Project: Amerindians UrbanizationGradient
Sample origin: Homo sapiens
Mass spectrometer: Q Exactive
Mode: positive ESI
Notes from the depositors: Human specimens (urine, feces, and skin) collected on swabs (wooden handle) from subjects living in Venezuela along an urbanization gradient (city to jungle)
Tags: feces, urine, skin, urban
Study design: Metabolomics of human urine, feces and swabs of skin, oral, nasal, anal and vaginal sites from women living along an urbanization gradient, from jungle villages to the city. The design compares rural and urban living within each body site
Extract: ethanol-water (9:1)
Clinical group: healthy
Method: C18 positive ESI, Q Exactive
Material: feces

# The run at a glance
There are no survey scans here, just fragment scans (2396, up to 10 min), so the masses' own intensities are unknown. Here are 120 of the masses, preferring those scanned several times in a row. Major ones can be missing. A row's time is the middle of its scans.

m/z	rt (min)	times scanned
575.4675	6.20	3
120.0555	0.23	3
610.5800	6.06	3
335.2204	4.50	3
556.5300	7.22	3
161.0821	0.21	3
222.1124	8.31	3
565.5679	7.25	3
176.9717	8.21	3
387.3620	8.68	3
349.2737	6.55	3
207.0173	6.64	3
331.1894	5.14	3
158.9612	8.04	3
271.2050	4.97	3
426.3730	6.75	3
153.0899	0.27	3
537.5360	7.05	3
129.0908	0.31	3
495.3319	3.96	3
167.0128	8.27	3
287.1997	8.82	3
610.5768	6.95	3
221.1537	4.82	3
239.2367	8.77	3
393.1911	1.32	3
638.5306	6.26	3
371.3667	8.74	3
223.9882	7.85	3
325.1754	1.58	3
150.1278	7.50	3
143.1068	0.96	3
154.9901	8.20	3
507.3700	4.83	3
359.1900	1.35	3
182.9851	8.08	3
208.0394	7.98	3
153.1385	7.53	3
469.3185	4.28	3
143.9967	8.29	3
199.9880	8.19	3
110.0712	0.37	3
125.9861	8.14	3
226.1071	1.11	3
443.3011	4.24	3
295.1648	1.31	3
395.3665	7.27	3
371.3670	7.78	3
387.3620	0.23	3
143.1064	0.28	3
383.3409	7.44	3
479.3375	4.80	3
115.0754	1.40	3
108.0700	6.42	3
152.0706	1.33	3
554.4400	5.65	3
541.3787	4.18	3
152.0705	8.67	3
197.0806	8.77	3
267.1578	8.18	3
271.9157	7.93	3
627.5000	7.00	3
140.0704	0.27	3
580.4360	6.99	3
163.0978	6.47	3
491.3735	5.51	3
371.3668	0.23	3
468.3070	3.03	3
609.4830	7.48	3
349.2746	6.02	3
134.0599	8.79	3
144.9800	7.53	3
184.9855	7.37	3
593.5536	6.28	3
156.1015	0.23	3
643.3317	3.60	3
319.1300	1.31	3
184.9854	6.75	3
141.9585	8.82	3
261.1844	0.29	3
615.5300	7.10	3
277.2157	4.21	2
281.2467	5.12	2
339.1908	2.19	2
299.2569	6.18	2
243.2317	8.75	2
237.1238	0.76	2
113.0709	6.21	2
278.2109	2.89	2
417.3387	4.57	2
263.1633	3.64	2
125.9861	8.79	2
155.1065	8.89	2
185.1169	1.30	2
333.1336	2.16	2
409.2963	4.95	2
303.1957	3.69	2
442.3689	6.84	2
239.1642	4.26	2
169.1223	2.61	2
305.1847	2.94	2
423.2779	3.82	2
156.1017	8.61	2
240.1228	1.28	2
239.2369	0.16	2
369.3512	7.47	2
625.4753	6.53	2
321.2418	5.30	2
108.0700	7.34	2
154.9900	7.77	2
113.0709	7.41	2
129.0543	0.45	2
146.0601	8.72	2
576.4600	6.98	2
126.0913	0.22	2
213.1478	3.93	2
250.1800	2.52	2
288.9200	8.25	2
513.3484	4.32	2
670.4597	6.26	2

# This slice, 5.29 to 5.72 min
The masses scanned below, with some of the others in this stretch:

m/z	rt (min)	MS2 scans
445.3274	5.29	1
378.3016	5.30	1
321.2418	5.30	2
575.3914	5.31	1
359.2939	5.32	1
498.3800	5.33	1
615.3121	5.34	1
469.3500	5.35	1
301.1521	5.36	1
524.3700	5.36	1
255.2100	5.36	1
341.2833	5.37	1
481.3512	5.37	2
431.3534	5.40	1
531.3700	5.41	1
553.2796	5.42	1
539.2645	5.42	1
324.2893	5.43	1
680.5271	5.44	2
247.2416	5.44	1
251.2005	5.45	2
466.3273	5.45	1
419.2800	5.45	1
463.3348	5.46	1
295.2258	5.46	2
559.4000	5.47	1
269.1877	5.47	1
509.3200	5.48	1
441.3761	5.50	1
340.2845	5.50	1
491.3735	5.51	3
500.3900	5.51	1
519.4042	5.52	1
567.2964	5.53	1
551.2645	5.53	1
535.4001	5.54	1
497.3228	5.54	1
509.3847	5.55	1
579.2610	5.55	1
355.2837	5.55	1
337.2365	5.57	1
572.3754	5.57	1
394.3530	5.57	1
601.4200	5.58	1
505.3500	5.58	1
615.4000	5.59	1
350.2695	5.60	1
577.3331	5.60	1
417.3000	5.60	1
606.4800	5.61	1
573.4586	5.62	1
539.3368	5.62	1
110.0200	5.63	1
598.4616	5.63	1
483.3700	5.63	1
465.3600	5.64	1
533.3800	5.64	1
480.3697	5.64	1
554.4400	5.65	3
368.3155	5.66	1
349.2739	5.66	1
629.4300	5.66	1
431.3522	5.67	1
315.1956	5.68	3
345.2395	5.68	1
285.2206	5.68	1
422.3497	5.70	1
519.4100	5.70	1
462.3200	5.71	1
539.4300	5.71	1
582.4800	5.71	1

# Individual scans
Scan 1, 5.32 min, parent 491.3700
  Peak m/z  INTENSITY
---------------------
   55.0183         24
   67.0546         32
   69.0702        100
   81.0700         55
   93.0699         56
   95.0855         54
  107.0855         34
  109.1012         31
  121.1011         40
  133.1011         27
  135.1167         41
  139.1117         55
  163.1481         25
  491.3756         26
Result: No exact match. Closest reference: Panaxatriol, CC1(C)CCCC(C)(C2CCC3(C)C2C(O)CC2C4(C)CCC(O)C(C)(C)C4C(O)CC23C)O1 ([M+H-H2O]+ 459.3833), shifted by +31.9898 (+O2). That gives C30H51O5+. Treat the relationship as a lead only.
Assigned peaks: 67.0546 C5H7+; 69.0702 C5H9+; 81.0700 C6H9+; 93.0699 C7H9+; 95.0855 C7H11+; 107.0855 C8H11+; 109.1012 C8H13+; 133.1011 C10H13+; 135.1167 C10H15+; 163.1481 C12H19+; 491.3756 precursor

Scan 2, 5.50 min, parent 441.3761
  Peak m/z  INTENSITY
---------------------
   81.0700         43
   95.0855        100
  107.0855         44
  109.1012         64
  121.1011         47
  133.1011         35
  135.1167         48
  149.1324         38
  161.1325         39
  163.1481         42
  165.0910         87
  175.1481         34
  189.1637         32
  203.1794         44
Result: Formula C30H48O2, ion [M+H]+. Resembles Soyaspongenol C (CC1(C)C=CC2(C)CCC3(C)C(=CCC4C5(C)CCC(O)C(C)(CO)C5CCC43C)C2C1) but not peak for peak; possibly an isomer. Could also be 22-Hydoxy-2-hopen-1-one (CC(C)(O)C1CCC2(C)C1CCC1(C)C2CCC2C3(C)C(=O)C=CC(C)(C)C3CCC21C).
Assigned peaks: 81.0700 C6H9+; 95.0855 C7H11+; 107.0855 C8H11+; 109.1012 C8H13+; 133.1011 C10H13+; 135.1167 C10H15+; 149.1324 C11H17+; 161.1325 C12H17+; 163.1481 C12H19+; 175.1481 C13H19+; 189.1637 C14H21+; 203.1794 C15H23+

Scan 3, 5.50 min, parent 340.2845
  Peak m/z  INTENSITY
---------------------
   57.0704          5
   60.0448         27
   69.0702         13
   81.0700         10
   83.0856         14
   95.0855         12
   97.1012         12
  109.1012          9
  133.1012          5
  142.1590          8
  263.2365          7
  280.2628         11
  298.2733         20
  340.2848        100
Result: Likely formula C20H37NO3 ([M+H]+, ion C20H38NO3+). Confidence 0.79. Class: Fatty Acyls.
Assigned peaks: 57.0704 C4H9+; 60.0448 C2H6NO+; 69.0702 C5H9+; 81.0700 C6H9+; 83.0856 C6H11+; 95.0855 C7H11+; 97.1012 C7H13+; 109.1012 C8H13+; 133.1012 C10H13+; 142.1590 C9H20N+; 263.2365 C18H31O+ loss of C2H7NO2; 280.2628 C18H34NO+ loss of C2H4O2; 298.2733 C18H36NO2+ loss of C2H2O; 340.2848 precursor

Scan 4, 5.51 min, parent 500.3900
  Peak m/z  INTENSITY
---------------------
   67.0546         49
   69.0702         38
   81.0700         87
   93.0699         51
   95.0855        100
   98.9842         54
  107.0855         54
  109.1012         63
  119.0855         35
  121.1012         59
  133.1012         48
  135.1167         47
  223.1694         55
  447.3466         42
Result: Low-mass fragments fit 135.1167 C10H15+, 133.1012 C10H13+, 119.0855 C9H11+, 109.1012 C8H13+, 107.0855 C8H11+, 95.0855 C7H11+, 93.0699 C7H9+, 81.0700 C6H9+, 69.0702 C5H9+, 67.0546 C5H7+. No confident formula. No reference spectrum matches.

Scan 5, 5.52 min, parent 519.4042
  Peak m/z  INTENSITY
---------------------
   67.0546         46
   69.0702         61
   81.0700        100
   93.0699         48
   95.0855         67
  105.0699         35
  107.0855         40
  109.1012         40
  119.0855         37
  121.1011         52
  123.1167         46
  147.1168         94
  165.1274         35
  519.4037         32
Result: Best ion formula, uncertain: C32H55O5+. Confidence 0.74.
Assigned peaks: 67.0546 C5H7+; 69.0702 C5H9+; 81.0700 C6H9+; 93.0699 C7H9+; 95.0855 C7H11+; 105.0699 C8H9+; 107.0855 C8H11+; 109.1012 C8H13+; 119.0855 C9H11+; 123.1167 C9H15+; 147.1168 C11H15+; 165.1274 C11H17O+; 519.4037 precursor

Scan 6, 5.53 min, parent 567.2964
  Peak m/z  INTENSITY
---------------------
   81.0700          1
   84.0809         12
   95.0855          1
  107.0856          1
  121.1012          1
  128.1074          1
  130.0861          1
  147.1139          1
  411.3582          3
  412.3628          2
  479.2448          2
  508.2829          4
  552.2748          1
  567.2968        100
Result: Low-mass fragments fit 107.0856 C8H11+, 95.0855 C7H11+, 84.0809 C5H10N+, 81.0700 C6H9+. No confident formula. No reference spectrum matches.

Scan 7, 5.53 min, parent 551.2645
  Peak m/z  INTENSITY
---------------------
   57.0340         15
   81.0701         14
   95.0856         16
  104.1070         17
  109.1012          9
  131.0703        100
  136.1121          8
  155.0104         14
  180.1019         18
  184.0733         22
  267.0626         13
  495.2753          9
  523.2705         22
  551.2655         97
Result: Precursor loses CO to 523.2705. Low-mass fragments fit 136.1121 C9H14N+, 109.1012 C8H13+, 104.1070 C5H14NO+, 95.0856 C7H11+, 81.0701 C6H9+, 57.0340 C3H5O+. No confident formula. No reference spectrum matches.

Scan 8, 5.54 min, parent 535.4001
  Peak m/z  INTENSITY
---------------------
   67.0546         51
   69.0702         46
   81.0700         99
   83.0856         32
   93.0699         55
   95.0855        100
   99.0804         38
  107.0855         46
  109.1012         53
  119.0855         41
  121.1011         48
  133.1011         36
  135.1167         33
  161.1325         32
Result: Likely formula C32H54O6 ([M+H]+, ion C32H55O6+). Confidence 0.73.
Possible structures for C32H54O6 [M+H]+ (probability): 21% C=CC=CC(C)C1OC(=O)CCC=CC(C)C(O)CC(O)C=CC(C)C(O)C(C)CC(C)CCC(O)C1C; 3% C=CC=CC(C)C(O)C(C)C1CCC(C)CC(C)C(O)C(C)C=CC(O)CC(O)C(C)C=CCCC(=O)O1; 76% not listed
Assigned peaks: 67.0546 C5H7+; 69.0702 C5H9+; 81.0700 C6H9+; 83.0856 C6H11+; 93.0699 C7H9+; 95.0855 C7H11+; 99.0804 C6H11O+; 107.0855 C8H11+; 109.1012 C8H13+; 119.0855 C9H11+; 133.1011 C10H13+; 135.1167 C10H15+; 161.1325 C12H17+

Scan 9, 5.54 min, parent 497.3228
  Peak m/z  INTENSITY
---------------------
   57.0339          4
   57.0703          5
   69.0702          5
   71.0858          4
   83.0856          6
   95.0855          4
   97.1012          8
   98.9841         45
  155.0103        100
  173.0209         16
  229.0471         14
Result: Lipid LPG O-18:1 (C24H49O8P, [M+H]+); chains and positions are not fixed. Confidence 0.95.
Assigned peaks: 57.0339 C3H5O+; 57.0703 C4H9+; 69.0702 C5H9+; 71.0858 C5H11+; 83.0856 C6H11+; 95.0855 C7H11+; 97.1012 C7H13+; 98.9841 H4O4P+; 155.0103 C3H8O5P+; 173.0209 C3H10O6P+; 229.0471 C6H14O7P+

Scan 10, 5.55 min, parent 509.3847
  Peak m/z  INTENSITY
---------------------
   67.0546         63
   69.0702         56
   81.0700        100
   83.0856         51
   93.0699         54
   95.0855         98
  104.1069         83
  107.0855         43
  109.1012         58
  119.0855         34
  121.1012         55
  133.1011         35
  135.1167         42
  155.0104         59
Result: Low-mass fragments fit 135.1167 C10H15+, 133.1011 C10H13+, 119.0855 C9H11+, 109.1012 C8H13+, 107.0855 C8H11+, 104.1069 C5H14NO+, 95.0855 C7H11+, 93.0699 C7H9+, 83.0856 C6H11+, 81.0700 C6H9+, 69.0702 C5H9+, 67.0546 C5H7+. No confident formula. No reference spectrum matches.

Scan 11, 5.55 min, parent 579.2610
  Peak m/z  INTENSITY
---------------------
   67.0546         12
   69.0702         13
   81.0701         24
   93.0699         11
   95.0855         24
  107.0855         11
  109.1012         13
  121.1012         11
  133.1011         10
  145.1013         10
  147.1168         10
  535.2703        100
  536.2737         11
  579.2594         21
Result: Best ion formula, uncertain: C34H35N4O5+. This scan alone may not settle the call. Confidence 0.67.
Assigned peaks: 67.0546 C5H7+; 69.0702 C5H9+; 81.0701 C6H9+; 93.0699 C7H9+; 95.0855 C7H11+; 107.0855 C8H11+; 109.1012 C8H13+; 133.1011 C10H13+; 145.1013 C11H13+; 147.1168 C11H15+; 535.2703 C33H35N4O3+ loss of CO2; 579.2594 precursor

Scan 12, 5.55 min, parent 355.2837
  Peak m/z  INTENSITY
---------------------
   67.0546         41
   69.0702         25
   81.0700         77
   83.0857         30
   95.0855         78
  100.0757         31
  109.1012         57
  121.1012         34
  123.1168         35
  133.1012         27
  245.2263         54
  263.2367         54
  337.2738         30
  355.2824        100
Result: Likely formula C21H38O4 ([M+H]+, ion C21H39O4+). Confidence 0.97.
Assigned peaks: 67.0546 C5H7+; 69.0702 C5H9+; 81.0700 C6H9+; 83.0857 C6H11+; 95.0855 C7H11+; 109.1012 C8H13+; 123.1168 C9H15+; 133.1012 C10H13+; 245.2263 C18H29+; 263.2367 C18H31O+ loss of C3H8O3; 337.2738 C21H37O3+ loss of H2O; 355.2824 precursor

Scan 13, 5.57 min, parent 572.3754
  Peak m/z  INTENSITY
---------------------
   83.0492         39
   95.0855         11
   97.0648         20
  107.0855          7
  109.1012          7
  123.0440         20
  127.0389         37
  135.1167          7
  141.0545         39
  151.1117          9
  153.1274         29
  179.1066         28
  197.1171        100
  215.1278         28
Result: Likely formula C30H50O9 ([M+NH4]+, ion C30H54NO9+). Confidence 0.83.
Assigned peaks: 83.0492 C5H7O+; 95.0855 C7H11+; 97.0648 C6H9O+; 107.0855 C8H11+; 109.1012 C8H13+; 123.0440 C7H7O2+; 127.0389 C6H7O3+; 135.1167 C10H15+; 141.0545 C7H9O3+; 151.1117 C10H15O+; 153.1274 C10H17O+; 179.1066 C11H15O2+; 197.1171 C11H17O3+; 215.1278 C11H19O4+

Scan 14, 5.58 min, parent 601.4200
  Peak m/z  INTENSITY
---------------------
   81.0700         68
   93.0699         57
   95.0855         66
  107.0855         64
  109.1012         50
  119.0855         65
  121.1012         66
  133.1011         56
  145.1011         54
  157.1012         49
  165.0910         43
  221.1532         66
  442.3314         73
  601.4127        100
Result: Low-mass fragments fit 157.1012 C12H13+, 145.1011 C11H13+, 133.1011 C10H13+, 119.0855 C9H11+, 109.1012 C8H13+, 107.0855 C8H11+, 95.0855 C7H11+, 93.0699 C7H9+, 81.0700 C6H9+. Tentative formulas, best first: C35H57N2O6+ 0.10. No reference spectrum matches.

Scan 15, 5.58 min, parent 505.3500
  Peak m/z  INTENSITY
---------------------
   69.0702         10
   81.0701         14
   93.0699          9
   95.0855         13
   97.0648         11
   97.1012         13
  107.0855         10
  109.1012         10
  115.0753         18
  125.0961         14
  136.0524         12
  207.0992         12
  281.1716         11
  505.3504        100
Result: The ion is C30H49O6+. Confidence 0.99.
Assigned peaks: 69.0702 C5H9+; 81.0701 C6H9+; 93.0699 C7H9+; 95.0855 C7H11+; 97.0648 C6H9O+; 97.1012 C7H13+; 107.0855 C8H11+; 109.1012 C8H13+; 115.0753 C6H11O2+; 125.0961 C8H13O+; 136.0524 C8H8O2+•; 505.3504 precursor

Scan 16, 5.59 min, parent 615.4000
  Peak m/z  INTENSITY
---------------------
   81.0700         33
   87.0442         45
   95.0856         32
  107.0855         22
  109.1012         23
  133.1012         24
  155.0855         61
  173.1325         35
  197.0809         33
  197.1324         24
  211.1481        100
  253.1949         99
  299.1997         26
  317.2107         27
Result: Low-mass fragments fit 173.1325 C13H17+, 155.0855 C12H11+, 133.1012 C10H13+, 109.1012 C8H13+, 107.0855 C8H11+, 95.0856 C7H11+, 87.0442 C4H7O2+, 81.0700 C6H9+. Tentative formulas, best first: C33H60O8P+ 0.22. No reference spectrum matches.

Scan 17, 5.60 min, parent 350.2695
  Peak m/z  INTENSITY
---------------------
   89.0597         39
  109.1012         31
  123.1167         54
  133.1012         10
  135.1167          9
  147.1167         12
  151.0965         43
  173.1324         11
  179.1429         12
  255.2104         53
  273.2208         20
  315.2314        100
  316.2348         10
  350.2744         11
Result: Likely formula C21H32O3 ([M+NH4]+, ion C21H36NO3+). Confidence 0.98.
Possible structures for C21H32O3 [M+NH4]+ (probability): 7% COC(=O)C1(C)CCCC2(C)C3CCC4(C(C)C)OC4C3=CCC12; 5% COC(=O)C1(C)CCCC2(C)C1CC=C1C=C(C(C)C)CCC12O; 88% not listed
Assigned peaks: 109.1012 C8H13+; 123.1167 C9H15+; 133.1012 C10H13+; 135.1167 C10H15+; 147.1167 C11H15+; 173.1324 C13H17+; 179.1429 C12H19O+; 255.2104 C19H27+; 273.2208 C19H29O+ loss of C2H7NO2; 315.2314 C21H31O2+ loss of H2O + NH3

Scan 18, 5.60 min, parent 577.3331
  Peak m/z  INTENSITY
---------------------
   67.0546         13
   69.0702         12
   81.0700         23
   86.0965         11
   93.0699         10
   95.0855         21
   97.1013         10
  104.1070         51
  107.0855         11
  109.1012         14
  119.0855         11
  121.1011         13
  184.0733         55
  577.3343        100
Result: Elutes with scan 13, and the two masses fit one molecule, C30H50O9, as [M+NH4]+ there and [M+Na]+ here. From this scan alone: Low-mass fragments fit 119.0855 C9H11+, 109.1012 C8H13+, 107.0855 C8H11+, 104.1070 C5H14NO+, 97.1013 C7H13+, 95.0855 C7H11+, 93.0699 C7H9+, 86.0965 C5H12N+, 81.0700 C6H9+, 69.0702 C5H9+, 67.0546 C5H7+. No confident formula. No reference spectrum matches.

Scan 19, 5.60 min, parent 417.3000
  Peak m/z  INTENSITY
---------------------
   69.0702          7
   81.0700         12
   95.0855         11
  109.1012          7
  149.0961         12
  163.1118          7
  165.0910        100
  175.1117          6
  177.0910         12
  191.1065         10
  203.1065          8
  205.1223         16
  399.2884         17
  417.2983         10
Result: The ion is C26H41O4+. Confidence 1.00. Class: Prenol lipids.
Assigned peaks: 69.0702 C5H9+; 81.0700 C6H9+; 95.0855 C7H11+; 109.1012 C8H13+; 149.0961 C10H13O+; 163.1118 C11H15O+; 165.0910 C10H13O2+; 175.1117 C12H15O+; 177.0910 C11H13O2+; 191.1065 C12H15O2+; 203.1065 C13H15O2+; 205.1223 C13H17O2+; 399.2884 C26H39O3+ loss of H2O; 417.2983 precursor

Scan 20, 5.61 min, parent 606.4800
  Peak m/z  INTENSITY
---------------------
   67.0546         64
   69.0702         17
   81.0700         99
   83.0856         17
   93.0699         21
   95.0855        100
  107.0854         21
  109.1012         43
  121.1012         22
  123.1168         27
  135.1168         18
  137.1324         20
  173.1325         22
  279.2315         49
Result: Low-mass fragments fit 173.1325 C13H17+, 137.1324 C10H17+, 135.1168 C10H15+, 123.1168 C9H15+, 109.1012 C8H13+, 107.0854 C8H11+, 95.0855 C7H11+, 93.0699 C7H9+, 83.0856 C6H11+, 81.0700 C6H9+, 69.0702 C5H9+, 67.0546 C5H7+. No confident formula. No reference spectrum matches.

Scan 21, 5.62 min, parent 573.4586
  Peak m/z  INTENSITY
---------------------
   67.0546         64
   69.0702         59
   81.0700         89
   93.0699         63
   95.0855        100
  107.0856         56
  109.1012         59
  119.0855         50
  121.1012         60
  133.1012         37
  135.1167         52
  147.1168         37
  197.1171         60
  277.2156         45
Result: Low-mass fragments fit 147.1168 C11H15+, 135.1167 C10H15+, 133.1012 C10H13+, 119.0855 C9H11+, 109.1012 C8H13+, 107.0856 C8H11+, 95.0855 C7H11+, 93.0699 C7H9+, 81.0700 C6H9+, 69.0702 C5H9+, 67.0546 C5H7+. No confident formula. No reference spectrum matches.

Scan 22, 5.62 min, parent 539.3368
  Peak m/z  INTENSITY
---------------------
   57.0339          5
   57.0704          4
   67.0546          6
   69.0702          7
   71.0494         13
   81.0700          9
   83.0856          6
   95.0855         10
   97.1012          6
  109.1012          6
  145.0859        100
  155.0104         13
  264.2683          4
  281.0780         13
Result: Best ion formula, uncertain: C26H52O9P+.
Assigned peaks: 57.0339 C3H5O+; 57.0704 C4H9+; 67.0546 C5H7+; 69.0702 C5H9+; 71.0494 C4H7O+; 81.0700 C6H9+; 83.0856 C6H11+; 95.0855 C7H11+; 97.1012 C7H13+; 109.1012 C8H13+; 145.0859 C7H13O3+; 155.0104 C3H8O5P+; 281.0780 C10H18O7P+

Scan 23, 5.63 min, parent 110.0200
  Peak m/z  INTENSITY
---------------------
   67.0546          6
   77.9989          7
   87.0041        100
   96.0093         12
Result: Reads as inorganic or metal-containing ion. This scan alone may not settle the call. Confidence 0.88.

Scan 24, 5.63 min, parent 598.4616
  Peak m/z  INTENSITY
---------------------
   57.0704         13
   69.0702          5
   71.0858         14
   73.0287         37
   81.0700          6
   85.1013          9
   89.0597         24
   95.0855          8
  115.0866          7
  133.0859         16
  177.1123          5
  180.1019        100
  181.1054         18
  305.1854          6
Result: Best ion formula, uncertain: C31H65O10+. What was isolated is the M+1 isotope of that ion.

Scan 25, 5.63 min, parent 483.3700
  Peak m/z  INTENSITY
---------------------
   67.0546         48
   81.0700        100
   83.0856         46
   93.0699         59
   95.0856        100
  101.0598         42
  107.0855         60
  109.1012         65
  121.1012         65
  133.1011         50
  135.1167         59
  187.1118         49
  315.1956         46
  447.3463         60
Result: Best ion formula, uncertain: C28H51O6+. This ion alone may not settle the call. Confidence 0.63.
Assigned peaks: 67.0546 C5H7+; 81.0700 C6H9+; 83.0856 C6H11+; 93.0699 C7H9+; 95.0856 C7H11+; 101.0598 C5H9O2+; 107.0855 C8H11+; 109.1012 C8H13+; 133.1011 C10H13+; 135.1167 C10H15+; 187.1118 C13H15O+; 447.3463 C28H47O4+ loss of 2 H2O

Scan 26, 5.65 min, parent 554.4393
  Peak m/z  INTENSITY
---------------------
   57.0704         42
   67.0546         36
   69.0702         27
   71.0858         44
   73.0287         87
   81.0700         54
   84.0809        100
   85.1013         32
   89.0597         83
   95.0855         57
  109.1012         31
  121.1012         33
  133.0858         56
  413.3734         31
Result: The ion is C32H60NO6+. Confidence 0.92.
Assigned peaks: 57.0704 C4H9+; 67.0546 C5H7+; 69.0702 C5H9+; 71.0858 C5H11+; 73.0287 C3H5O2+; 81.0700 C6H9+; 85.1013 C6H13+; 95.0855 C7H11+; 109.1012 C8H13+

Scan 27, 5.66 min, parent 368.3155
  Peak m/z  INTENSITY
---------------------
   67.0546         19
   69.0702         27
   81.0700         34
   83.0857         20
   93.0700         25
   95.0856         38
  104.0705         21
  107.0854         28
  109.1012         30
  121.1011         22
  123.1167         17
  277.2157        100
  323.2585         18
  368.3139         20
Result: The ion is C22H42NO3+. Confidence 0.97.
Assigned peaks: 67.0546 C5H7+; 69.0702 C5H9+; 81.0700 C6H9+; 83.0857 C6H11+; 93.0700 C7H9+; 95.0856 C7H11+; 104.0705 C4H10NO2+; 107.0854 C8H11+; 109.1012 C8H13+; 123.1167 C9H15+; 323.2585 C20H35O3+ loss of C2H7N; 368.3139 precursor

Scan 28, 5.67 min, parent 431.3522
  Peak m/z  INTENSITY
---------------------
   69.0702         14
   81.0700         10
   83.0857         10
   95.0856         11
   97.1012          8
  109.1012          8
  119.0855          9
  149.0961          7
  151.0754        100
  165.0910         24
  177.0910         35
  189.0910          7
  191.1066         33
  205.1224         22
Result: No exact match. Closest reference: Vitamin D3, C=C1CCC(O)CC1=CC=C1CCCC2(C)C1CCC2C(C)CCCC(C)C ([M+H]+ 385.3465), shifted by +46.0055 (+CH2O2). Likely C28H46O3, observed as [M+H]+. The scaffold is a hypothesis.
Assigned peaks: 69.0702 C5H9+; 81.0700 C6H9+; 83.0857 C6H11+; 95.0856 C7H11+; 97.1012 C7H13+; 109.1012 C8H13+; 119.0855 C9H11+; 151.0754 C9H11O2+; 165.0910 C10H13O2+; 177.0910 C11H13O2+; 189.0910 C12H13O2+; 191.1066 C12H15O2+; 205.1224 C13H17O2+

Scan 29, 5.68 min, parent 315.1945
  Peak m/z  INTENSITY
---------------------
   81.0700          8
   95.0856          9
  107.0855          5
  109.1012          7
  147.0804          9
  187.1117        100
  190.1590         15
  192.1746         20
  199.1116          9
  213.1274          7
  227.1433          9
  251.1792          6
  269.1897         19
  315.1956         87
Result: Tentative: 1,4a-dimethyl-9-oxo-7-propan-2-yl-3,4,10,10a-tetrahydro-2H-phenanthrene-1-carboxylic acid (C20H26O3, [M+H]+), CC(C)c1ccc2c(c1)C(=O)CC1C(C)(C(=O)O)CCCC21C, or a close isomer.
Assigned peaks: 147.0804 C10H11O+; 187.1117 C13H15O+; 199.1116 C14H15O+; 213.1274 C15H17O+; 227.1433 C16H19O+ loss of C4H8O2; 251.1792 C19H23+ loss of CH2O2 + H2O; 269.1897 C19H25O+ loss of CH2O2; 315.1956 precursor

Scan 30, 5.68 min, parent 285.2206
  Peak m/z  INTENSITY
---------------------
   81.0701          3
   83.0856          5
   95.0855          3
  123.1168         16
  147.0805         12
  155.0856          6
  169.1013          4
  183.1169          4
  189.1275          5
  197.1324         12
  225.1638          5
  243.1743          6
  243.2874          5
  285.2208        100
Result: The ion is C20H29O+. Confidence 1.00. Class: Prenol lipids.
Assigned peaks: 81.0701 C6H9+; 83.0856 C6H11+; 95.0855 C7H11+; 123.1168 C9H15+; 147.0805 C10H11O+; 155.0856 C12H11+; 169.1013 C13H13+; 183.1169 C14H15+; 189.1275 C13H17O+ loss of C7H12; 197.1324 C15H17+ loss of C5H12O; 225.1638 C17H21+ loss of C3H8O; 243.1743 C17H23O+ loss of C3H6; 285.2208 precursor

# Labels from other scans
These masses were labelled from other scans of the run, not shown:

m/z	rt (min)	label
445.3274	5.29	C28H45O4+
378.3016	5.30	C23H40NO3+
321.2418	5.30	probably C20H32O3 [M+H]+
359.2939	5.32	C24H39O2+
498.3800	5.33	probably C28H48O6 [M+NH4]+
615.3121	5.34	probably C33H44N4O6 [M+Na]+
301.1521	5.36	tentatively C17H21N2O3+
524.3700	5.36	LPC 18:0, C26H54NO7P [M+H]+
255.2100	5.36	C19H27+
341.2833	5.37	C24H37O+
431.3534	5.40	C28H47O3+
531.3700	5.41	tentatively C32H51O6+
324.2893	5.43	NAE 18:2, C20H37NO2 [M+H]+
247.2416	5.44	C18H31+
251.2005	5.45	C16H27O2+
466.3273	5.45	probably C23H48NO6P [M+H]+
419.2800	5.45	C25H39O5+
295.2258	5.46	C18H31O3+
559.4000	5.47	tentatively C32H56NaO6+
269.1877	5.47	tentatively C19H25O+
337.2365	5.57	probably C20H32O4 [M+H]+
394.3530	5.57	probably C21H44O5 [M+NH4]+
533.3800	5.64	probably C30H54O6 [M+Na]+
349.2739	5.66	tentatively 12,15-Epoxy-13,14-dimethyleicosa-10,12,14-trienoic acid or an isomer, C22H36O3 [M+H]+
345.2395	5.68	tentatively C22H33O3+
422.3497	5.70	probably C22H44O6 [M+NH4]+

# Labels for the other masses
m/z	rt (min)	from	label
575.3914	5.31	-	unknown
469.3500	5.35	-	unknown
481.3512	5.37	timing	probably [M+H]+ of the molecule that gives 498.3800 (C28H48O6)
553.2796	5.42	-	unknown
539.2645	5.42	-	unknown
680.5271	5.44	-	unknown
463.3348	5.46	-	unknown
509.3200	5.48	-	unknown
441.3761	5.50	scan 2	tentatively Soyaspongenol C or an isomer, C30H48O2 [M+H]+
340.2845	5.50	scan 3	probably C20H37NO3 [M+H]+
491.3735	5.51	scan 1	C30H51O5+
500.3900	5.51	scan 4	unknown
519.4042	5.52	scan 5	tentatively C32H55O5+
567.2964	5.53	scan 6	unknown
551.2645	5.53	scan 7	unknown
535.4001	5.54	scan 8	probably C32H54O6 [M+H]+
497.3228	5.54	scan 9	LPG O-18:1, C24H49O8P [M+H]+
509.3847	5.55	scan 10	unknown
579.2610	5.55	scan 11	tentatively C34H35N4O5+
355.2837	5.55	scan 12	probably C21H38O4 [M+H]+
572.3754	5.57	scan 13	probably C30H50O9 [M+NH4]+
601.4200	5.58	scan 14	unknown
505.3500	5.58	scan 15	C30H49O6+
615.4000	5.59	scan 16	unknown
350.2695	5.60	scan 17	probably C21H32O3 [M+NH4]+
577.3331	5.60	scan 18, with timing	probably [M+Na]+ of the molecule that gives 572.3754 (C30H50O9)
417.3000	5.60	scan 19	C26H41O4+
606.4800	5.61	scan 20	unknown
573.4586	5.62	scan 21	unknown
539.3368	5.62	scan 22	tentatively C26H52O9P+
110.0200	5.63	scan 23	probably an inorganic or metal-containing ion
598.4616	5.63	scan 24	perhaps an isotope peak of C31H65O10+
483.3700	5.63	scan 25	tentatively C28H51O6+
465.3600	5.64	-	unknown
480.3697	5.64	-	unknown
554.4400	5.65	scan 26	C32H60NO6+
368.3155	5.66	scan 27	C22H42NO3+
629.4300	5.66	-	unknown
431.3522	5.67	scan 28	probably C28H46O3 [M+H]+
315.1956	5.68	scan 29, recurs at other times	tentatively 1,4a-dimethyl-9-oxo-7-propan-2-yl-3,4,10,10a-tetrahydro-2H-phenanthrene-1-carboxylic acid or an isomer, C20H26O3 [M+H]+ (perhaps background, or a peak's tail)
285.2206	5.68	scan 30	C20H29O+
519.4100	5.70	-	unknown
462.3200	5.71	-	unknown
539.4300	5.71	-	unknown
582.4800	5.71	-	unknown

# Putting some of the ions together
- At 5.33 min, 2 masses probably come from one molecule, C28H48O6: 498.3800 [M+NH4]+ and 481.3512 [M+H]+.
- At 5.57 min, 2 masses probably come from one molecule, C30H50O9: 572.3754 [M+NH4]+ and 577.3331 [M+Na]+.